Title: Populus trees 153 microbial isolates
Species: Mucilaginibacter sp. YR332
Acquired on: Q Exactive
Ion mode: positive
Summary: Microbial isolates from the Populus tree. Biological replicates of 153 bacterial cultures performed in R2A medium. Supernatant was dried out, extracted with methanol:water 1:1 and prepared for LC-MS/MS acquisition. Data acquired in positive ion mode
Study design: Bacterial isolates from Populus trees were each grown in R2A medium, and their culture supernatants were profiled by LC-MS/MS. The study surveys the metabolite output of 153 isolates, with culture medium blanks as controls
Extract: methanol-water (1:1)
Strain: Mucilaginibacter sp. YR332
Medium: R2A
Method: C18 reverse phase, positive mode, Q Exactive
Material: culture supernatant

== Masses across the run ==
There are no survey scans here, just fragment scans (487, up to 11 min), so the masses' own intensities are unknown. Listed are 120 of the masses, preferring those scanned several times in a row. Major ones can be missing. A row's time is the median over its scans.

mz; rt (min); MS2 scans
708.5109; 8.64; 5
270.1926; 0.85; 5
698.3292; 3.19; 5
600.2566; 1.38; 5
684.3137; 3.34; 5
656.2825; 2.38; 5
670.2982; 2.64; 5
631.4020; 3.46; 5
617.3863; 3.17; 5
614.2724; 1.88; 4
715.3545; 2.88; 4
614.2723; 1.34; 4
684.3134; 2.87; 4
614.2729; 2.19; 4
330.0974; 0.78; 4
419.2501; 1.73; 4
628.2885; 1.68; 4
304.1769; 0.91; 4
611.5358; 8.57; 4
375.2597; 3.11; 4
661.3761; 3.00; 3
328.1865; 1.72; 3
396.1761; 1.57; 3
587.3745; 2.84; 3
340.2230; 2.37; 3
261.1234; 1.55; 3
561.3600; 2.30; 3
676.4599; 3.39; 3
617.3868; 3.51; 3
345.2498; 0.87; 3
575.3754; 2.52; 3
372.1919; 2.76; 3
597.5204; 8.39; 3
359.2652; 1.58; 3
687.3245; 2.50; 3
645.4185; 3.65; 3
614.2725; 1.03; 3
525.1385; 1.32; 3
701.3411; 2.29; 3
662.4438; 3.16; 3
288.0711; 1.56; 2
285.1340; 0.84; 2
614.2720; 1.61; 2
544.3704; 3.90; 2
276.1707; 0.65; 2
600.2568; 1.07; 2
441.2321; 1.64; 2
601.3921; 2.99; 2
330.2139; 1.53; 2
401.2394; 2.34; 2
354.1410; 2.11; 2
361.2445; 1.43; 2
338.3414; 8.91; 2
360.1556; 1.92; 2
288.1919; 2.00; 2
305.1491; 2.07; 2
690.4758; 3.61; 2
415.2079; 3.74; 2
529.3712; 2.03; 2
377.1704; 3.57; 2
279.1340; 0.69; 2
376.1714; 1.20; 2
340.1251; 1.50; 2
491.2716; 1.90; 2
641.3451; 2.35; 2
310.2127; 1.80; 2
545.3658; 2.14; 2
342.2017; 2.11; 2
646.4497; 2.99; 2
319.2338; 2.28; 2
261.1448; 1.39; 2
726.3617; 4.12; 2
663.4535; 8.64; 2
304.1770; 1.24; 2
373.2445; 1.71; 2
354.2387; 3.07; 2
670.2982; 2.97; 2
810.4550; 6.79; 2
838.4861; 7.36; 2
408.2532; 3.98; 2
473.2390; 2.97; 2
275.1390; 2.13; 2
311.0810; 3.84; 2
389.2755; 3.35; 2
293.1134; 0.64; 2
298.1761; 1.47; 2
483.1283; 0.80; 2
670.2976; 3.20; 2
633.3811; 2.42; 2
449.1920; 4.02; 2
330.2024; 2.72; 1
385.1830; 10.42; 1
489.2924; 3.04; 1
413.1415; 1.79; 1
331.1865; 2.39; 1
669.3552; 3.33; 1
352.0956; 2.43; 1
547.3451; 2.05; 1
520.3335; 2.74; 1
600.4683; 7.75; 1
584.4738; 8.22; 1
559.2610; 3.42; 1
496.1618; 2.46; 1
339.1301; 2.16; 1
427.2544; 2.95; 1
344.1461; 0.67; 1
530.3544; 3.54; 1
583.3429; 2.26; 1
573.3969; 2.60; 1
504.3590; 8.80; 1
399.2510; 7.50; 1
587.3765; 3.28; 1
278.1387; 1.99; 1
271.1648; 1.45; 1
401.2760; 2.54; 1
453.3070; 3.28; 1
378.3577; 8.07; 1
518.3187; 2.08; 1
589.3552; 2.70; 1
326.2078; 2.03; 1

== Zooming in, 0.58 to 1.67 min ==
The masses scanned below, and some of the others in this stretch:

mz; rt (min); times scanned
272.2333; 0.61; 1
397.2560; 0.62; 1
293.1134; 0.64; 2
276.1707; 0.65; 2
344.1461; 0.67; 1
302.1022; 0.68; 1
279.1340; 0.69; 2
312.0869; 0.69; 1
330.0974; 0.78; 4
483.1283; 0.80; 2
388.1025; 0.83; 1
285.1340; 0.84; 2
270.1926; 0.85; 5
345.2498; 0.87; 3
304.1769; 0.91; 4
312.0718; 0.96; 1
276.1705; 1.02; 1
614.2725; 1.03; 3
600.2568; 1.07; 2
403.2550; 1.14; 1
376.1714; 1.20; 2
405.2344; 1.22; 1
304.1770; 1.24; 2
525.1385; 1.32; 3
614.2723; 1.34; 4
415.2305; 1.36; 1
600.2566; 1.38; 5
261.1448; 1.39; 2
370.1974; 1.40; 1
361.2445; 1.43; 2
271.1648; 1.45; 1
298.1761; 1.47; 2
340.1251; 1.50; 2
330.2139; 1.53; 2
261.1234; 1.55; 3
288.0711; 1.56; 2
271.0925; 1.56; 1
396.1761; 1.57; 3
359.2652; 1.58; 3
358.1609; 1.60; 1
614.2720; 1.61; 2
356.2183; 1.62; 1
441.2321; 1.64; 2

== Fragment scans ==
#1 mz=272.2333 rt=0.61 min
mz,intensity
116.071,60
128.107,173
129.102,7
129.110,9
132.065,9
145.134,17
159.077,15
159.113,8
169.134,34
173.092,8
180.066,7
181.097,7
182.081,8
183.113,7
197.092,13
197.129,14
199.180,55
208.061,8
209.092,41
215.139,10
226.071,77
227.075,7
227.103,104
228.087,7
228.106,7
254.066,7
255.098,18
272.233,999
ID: Low-mass fragments fit 169.134 C9H17N2O+, 145.134 C7H17N2O+, 128.107 C7H14NO+, 116.071 C5H10NO2+.

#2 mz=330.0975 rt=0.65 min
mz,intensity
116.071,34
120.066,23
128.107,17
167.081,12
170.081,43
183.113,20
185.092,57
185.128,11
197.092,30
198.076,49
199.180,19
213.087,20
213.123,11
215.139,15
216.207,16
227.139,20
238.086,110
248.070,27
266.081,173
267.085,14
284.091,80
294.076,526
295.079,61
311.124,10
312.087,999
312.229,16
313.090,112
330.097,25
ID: C17H16NO6+; most likely C17H15NO6 as [M+H]+. No structure assigned.
Fragment ions:
  198.076 C9H12NO4+
  238.086 C15H12NO2+ (C2H4O4 lost)
  266.081 C16H12NO3+ (CH2O2 + H2O lost)
  284.091 C16H14NO4+ (CH2O2 lost)
  294.076 C17H12NO4+ (2 H2O lost)
  312.087 C17H14NO5+ (H2O lost)
  330.097 C17H16NO6+ (precursor)

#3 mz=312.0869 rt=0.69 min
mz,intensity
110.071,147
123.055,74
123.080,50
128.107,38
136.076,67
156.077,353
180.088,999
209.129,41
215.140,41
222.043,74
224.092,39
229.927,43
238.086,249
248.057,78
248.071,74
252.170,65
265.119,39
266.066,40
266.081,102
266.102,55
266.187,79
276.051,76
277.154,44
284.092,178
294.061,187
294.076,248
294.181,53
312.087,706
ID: Composition C17H14NO5+; not identified further. Another ion of the same compound would help confirm this.

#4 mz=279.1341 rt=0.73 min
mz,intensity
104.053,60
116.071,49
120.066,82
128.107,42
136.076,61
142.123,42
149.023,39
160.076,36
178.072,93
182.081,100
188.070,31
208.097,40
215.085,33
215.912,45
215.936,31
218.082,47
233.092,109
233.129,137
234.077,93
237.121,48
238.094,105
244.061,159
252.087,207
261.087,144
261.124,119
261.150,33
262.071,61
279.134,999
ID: Composition C14H19N2O4+; not identified further. Likely class: Carboxylic acids and derivatives.
Fragment ions:
  116.071 C5H10NO2+
  120.066 C4H10NO3+
  128.107 C7H14NO+
  136.076 C8H10NO+
  142.123 C8H16NO+
  149.023 C8H5O3+
  160.076 C10H10NO+
  182.081 C9H12NO3+ (C5H7NO lost)
  188.070 C11H10NO2+ (C3H9NO2 lost)
  208.097 C11H14NO3+ (C3H5NO lost)
  218.082 C12H12NO3+ (C2H7NO lost)
  233.092 C12H13N2O3+ (C2H6O lost)
  233.129 C13H17N2O2+ (CH2O2 lost)
  234.077 C12H12NO4+ (C2H7N lost)
  261.124 C14H17N2O3+ (H2O lost)
  279.134 C14H19N2O4+ (precursor)

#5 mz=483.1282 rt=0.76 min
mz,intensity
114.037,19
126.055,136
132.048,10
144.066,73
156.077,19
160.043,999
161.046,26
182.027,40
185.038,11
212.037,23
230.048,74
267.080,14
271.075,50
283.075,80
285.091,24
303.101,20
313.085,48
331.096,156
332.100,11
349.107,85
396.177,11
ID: Low-mass fragments fit 144.066 C6H10NO3+, 126.055 C6H8NO2+. Tentative formulas, best first: C17H27N2O12S+ 0.14.

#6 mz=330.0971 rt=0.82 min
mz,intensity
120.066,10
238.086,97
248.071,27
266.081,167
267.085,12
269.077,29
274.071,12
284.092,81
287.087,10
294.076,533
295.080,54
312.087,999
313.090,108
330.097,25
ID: C17H16NO6+; most likely C17H15NO6 as [M+H]+. No structure assigned.
Fragment ions:
  238.086 C15H12NO2+ (C2H4O4 lost)
  266.081 C16H12NO3+ (CH2O2 + H2O lost)
  284.092 C16H14NO4+ (CH2O2 lost)
  294.076 C17H12NO4+ (2 H2O lost)
  312.087 C17H14NO5+ (H2O lost)
  330.097 C17H16NO6+ (precursor)

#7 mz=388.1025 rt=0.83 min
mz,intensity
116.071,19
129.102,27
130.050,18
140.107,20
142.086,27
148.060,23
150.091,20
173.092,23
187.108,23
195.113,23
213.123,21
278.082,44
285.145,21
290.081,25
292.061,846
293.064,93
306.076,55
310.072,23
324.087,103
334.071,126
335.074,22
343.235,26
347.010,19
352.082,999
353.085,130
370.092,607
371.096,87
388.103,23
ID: C19H18NO8+; most likely C19H17NO8 as [M+H]+. No structure assigned.
Fragment ions:
  278.082 C17H12NO3+
  292.061 C17H10NO4+
  306.076 C18H12NO4+
  324.087 C18H14NO5+ (CH2O2 + H2O lost)
  334.071 C19H12NO5+ (3 H2O lost)
  352.082 C19H14NO6+ (2 H2O lost)
  370.092 C19H16NO7+ (H2O lost)
  388.103 C19H18NO8+ (precursor)

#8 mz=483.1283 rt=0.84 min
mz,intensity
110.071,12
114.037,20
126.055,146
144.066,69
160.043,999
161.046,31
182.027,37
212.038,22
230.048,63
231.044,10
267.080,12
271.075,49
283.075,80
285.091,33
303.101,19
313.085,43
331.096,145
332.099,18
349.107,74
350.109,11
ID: Low-mass fragments fit 144.066 C6H10NO3+, 126.055 C6H8NO2+. Tentative formulas, best first: C17H27N2O12S+ 0.17.

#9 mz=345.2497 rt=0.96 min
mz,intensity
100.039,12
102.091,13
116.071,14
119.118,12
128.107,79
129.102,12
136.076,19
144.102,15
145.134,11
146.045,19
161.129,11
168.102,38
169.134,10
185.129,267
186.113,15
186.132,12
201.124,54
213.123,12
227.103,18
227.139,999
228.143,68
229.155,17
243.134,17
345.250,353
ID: C16H33N4O4+; most likely C16H32N4O4 as [M+H]+. No structure assigned.
Fragment ions:
  128.107 C7H14NO+
  185.129 C9H17N2O2+
  201.124 C9H17N2O3+
  227.139 C11H19N2O3+
  345.250 C16H33N4O4+ (precursor)
Chance of each structure for C16H32N4O4 [M+H]+:
  19% CC(=O)NCCCCCNC(=O)CCC(=O)N(O)CCCCCN (in silico)
  81% none of these

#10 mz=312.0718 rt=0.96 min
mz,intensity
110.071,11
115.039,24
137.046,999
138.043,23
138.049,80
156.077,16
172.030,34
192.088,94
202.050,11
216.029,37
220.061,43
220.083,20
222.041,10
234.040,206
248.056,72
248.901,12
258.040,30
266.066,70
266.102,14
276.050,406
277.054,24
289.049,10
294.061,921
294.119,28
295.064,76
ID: Neutral losses: H2O to 294.061, 2 H2O to 276.050. Low-mass fragments fit 137.046 C5H5N4O+. Tentative formulas, best first: C14H18NO3S2+ 0.15.

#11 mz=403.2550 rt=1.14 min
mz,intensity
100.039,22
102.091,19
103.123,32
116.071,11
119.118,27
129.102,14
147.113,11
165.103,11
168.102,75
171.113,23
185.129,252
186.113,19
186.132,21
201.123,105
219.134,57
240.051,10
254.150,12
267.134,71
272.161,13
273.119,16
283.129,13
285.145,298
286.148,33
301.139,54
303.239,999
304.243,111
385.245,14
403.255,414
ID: C18H35N4O6+; most likely C18H34N4O6 as [M+H]+. No structure assigned. Likely class: Fatty Acyls.
Fragment ions:
  168.102 C9H14NO2+
  185.129 C9H17N2O2+
  201.123 C9H17N2O3+
  219.134 C9H19N2O4+
  285.145 C13H21N2O5+
  301.139 C13H21N2O6+
  303.239 C14H31N4O3+
  403.255 C18H35N4O6+ (precursor)
Chance of each structure for C18H34N4O6 [M+H]+:
  5% NCCCCCNC(=O)CCC(=O)NCCCCCN(O)C(=O)CCC(=O)O (in silico)
  4% NCCCCCN(O)C(=O)CCC(=O)NCCCCCN(O)C(=O)CCC=O
  4% NCCCCCNC(=O)CCC(=O)N(O)CCCCCNC(=O)CCC(=O)O (in silico)
  87% none of these

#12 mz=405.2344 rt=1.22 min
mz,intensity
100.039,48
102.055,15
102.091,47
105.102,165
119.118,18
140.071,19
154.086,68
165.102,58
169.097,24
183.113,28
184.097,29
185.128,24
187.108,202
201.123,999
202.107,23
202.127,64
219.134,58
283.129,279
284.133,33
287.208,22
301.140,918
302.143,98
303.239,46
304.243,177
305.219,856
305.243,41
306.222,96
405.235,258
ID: C17H33N4O7+; most likely C17H32N4O7 as [M+H]+. No structure assigned. Likely class: Fatty Acyls.
Fragment ions:
  100.039 C4H6NO2+
  102.091 C5H12NO+
  105.102 C4H13N2O+
  154.086 C8H12NO2+
  165.102 C9H13N2O+
  187.108 C8H15N2O3+
  201.123 C9H17N2O3+
  219.134 C9H19N2O4+
  301.140 C13H21N2O6+
  303.239 C14H31N4O3+
  305.219 C13H29N4O4+
  405.235 C17H33N4O7+ (precursor)
Chance of each structure for C17H32N4O7 [M+H]+:
  16% NCCCCN(O)C(=O)CCC(=O)NCCCCCN(O)C(=O)CCC(=O)O (in silico)
  84% none of these

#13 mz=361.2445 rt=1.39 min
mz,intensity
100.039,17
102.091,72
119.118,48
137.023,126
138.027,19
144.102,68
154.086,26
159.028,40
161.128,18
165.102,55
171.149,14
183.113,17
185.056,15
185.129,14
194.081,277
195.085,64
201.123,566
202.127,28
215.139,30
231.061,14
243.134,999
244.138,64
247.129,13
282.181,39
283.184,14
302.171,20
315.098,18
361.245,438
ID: C16H33N4O5+; most likely C16H32N4O5 as [M+H]+. No structure assigned. Likely class: Fatty Acyls.
Fragment ions:
  102.091 C5H12NO+
  119.118 C5H15N2O+
  137.023 C7H5O3+
  144.102 C7H14NO2+
  165.102 C9H13N2O+
  194.081 C10H12NO3+
  201.123 C9H17N2O3+
  243.134 C11H19N2O4+
  361.245 C16H33N4O5+ (precursor)
Chance of each structure for C16H32N4O5 [M+H]+:
  50% CC(=O)N(O)CCCCCNC(=O)CCC(=O)N(O)CCCCCN
  50% none of these

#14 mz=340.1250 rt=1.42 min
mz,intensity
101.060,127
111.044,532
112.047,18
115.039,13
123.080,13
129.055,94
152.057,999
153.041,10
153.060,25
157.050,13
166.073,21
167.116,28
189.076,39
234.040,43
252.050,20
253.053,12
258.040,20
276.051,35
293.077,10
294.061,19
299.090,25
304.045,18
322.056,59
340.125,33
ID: C13H18N5O6+; most likely C13H17N5O6 as [M+H]+. No structure assigned. Likely class: Purine nucleosides.
Fragment ions:
  101.060 C5H9O2+
  111.044 C6H7O2+
  129.055 C6H9O3+
  152.057 C5H6N5O+
  234.040 C11H8NO5+
  340.125 C13H18N5O6+ (precursor)
Chance of each structure for C13H17N5O6 [M+H]+:
  6% COC1C(O)C(COC(C)=O)OC1n1cnc2c(=O)nc(N)[nH]c21 (in silico)
  4% COC1C(O)C(CO)OC1n1cnc2c(=O)[nH]c(NC(C)=O)nc21
  4% COC1OC2C(C(C)O)OC(n3cnc4c(=O)[nH]c(N)nc43)C2O1
  86% none of these

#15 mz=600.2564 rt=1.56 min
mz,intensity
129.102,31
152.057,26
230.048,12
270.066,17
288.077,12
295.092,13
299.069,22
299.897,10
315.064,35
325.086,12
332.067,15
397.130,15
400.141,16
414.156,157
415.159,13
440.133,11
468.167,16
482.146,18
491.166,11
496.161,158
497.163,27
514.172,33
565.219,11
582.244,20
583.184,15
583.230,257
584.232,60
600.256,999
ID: Neutral losses: NH3 to 583.230. Tentative formulas, best first: C29H36F2N7O3S+ 0.72; C31H34N7O6+ 0.28. Top candidate: [M+H]+ of C29H35F2N7O3S. Assuming C29H36F2N7O3S+: peaks explained: 583.230 C29H33F2N6O3S+, 582.244 C29H34F2N7O2S+, 565.219 C29H31F2N6O2S+, 514.172 C25H26F2N5O3S+, 496.161 C25H24F2N5O2S+, 491.166 C22H25F2N6O3S+, 482.146 C24H22F2N5O2S+, 397.130 C21H19F2N4S+, 332.067 C16H12F2N3OS+, 288.077 C17H10N3O2+, 152.057 C5H6N5O+, 129.102 C6H13N2O+.

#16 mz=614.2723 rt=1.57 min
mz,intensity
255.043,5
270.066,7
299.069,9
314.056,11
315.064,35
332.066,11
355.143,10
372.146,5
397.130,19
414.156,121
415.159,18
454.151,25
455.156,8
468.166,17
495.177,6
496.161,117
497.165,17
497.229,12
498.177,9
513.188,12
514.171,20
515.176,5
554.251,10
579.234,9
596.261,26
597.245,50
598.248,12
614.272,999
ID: Neutral losses: NH3 to 597.245, H2O to 596.261. Tentative formulas, best first: C31H40N3O10+ 0.27.

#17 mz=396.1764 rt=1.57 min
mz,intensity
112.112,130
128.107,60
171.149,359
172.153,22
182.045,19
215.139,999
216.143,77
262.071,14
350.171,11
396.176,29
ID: Tentative formulas, best first: C18H26N3O7+ 0.90. Top candidate: [M+H]+ of C18H25N3O7. Assuming C18H26N3O7+: peaks explained: 215.139 C10H19N2O3+, 171.149 C9H19N2O+, 128.107 C7H14NO+, 112.112 C7H14N+.

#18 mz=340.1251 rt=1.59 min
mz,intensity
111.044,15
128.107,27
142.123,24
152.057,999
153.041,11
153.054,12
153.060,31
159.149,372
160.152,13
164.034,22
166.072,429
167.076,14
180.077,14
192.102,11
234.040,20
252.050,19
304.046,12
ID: C13H18N5O6+; most likely C13H17N5O6 as [M+H]+. No structure assigned. This scan alone may not settle the call.
Fragment ions:
  152.057 C5H6N5O+
  166.072 C6H8N5O+
Chance of each structure for C13H17N5O6 [M+H]+:
  5% COC1C(O)C(COC(C)=O)OC1n1cnc2c(=O)nc(N)[nH]c21 (in silico)
  3% COC1C(O)C(CO)OC1n1cnc2c(=O)[nH]c(NC(C)=O)nc21
  3% COC1OC2C(C(C)O)OC(n3cnc4c(=O)[nH]c(N)nc43)C2O1
  89% none of these

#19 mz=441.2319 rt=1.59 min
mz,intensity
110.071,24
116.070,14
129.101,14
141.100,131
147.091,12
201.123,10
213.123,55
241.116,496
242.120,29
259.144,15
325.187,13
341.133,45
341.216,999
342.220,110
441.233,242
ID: Tentatively bisucaberin B, NCCCCCN(O)C(=O)CCC(=O)NCCCCCN(O)C(=O)CCC(=O)O (C18H34N4O7, [M+Na]+). Likely class: Fatty Acyls. Another ion of the same compound would help confirm this.
Fragment ions:
  141.100 C5H14N2NaO+
  213.123 C10H17N2O3+
  241.116 C9H18N2NaO4+
  341.133 C13H22N2NaO7+
  341.216 C14H30N4NaO4+
  441.233 C18H34N4NaO7+ (precursor)

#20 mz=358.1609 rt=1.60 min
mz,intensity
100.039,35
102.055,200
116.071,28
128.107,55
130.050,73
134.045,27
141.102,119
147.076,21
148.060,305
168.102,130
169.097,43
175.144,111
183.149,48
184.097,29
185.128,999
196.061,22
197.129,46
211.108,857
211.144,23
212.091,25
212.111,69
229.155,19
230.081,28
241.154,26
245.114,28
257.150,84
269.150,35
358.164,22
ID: Tentative composition C15H24N3O7+.
Fragment ions:
  102.055 C4H8NO2+
  128.107 C7H14NO+
  130.050 C5H8NO3+
  141.102 C7H13N2O+
  148.060 C5H10NO4+
  168.102 C9H14NO2+
  169.097 C8H13N2O2+
  175.144 C8H19N2O2+
  183.149 C10H19N2O+
  185.128 C9H17N2O2+
  197.129 C10H17N2O2+
  211.108 C10H15N2O3+
  257.150 C12H21N2O4+
  358.164 C15H24N3O7+ (precursor)

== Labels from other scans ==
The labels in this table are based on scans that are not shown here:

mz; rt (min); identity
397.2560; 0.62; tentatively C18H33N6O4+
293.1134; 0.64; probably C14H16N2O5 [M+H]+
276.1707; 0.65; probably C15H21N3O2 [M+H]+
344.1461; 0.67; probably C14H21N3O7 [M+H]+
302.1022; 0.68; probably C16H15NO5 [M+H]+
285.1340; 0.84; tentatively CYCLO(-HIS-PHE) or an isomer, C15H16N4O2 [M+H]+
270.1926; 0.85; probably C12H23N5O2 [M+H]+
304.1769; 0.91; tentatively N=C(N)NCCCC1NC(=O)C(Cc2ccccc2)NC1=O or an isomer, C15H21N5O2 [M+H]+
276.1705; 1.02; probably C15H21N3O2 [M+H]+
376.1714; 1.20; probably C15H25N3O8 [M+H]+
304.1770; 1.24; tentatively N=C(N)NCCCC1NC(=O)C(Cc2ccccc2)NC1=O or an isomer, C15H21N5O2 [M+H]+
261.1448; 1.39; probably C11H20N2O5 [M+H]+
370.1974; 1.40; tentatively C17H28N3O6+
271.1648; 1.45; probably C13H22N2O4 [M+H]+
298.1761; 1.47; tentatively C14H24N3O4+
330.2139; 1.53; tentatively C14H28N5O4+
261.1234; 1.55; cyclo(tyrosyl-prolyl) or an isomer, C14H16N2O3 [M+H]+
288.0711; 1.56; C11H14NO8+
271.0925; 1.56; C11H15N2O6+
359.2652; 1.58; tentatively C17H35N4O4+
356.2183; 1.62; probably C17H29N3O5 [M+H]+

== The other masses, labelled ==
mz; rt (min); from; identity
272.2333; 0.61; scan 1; no label
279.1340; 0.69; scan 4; C14H19N2O4+
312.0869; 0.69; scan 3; probably C17H14NO5+
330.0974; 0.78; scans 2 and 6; probably C17H15NO6 [M+H]+
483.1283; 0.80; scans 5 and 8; no label
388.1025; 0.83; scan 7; probably C19H17NO8 [M+H]+
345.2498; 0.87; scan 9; probably C16H32N4O4 [M+H]+
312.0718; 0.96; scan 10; no label
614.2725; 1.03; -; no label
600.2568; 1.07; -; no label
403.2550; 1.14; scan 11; probably C18H34N4O6 [M+H]+
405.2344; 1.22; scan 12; probably C17H32N4O7 [M+H]+
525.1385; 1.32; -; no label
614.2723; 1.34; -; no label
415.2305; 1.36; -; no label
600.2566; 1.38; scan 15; no label
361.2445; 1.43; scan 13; probably C16H32N4O5 [M+H]+
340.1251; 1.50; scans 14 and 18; probably C13H17N5O6 [M+H]+
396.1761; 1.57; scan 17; no label
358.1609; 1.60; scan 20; tentatively C15H24N3O7+
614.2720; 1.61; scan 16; no label
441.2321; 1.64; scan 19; tentatively bisucaberin B, C18H34N4O7 [M+Na]+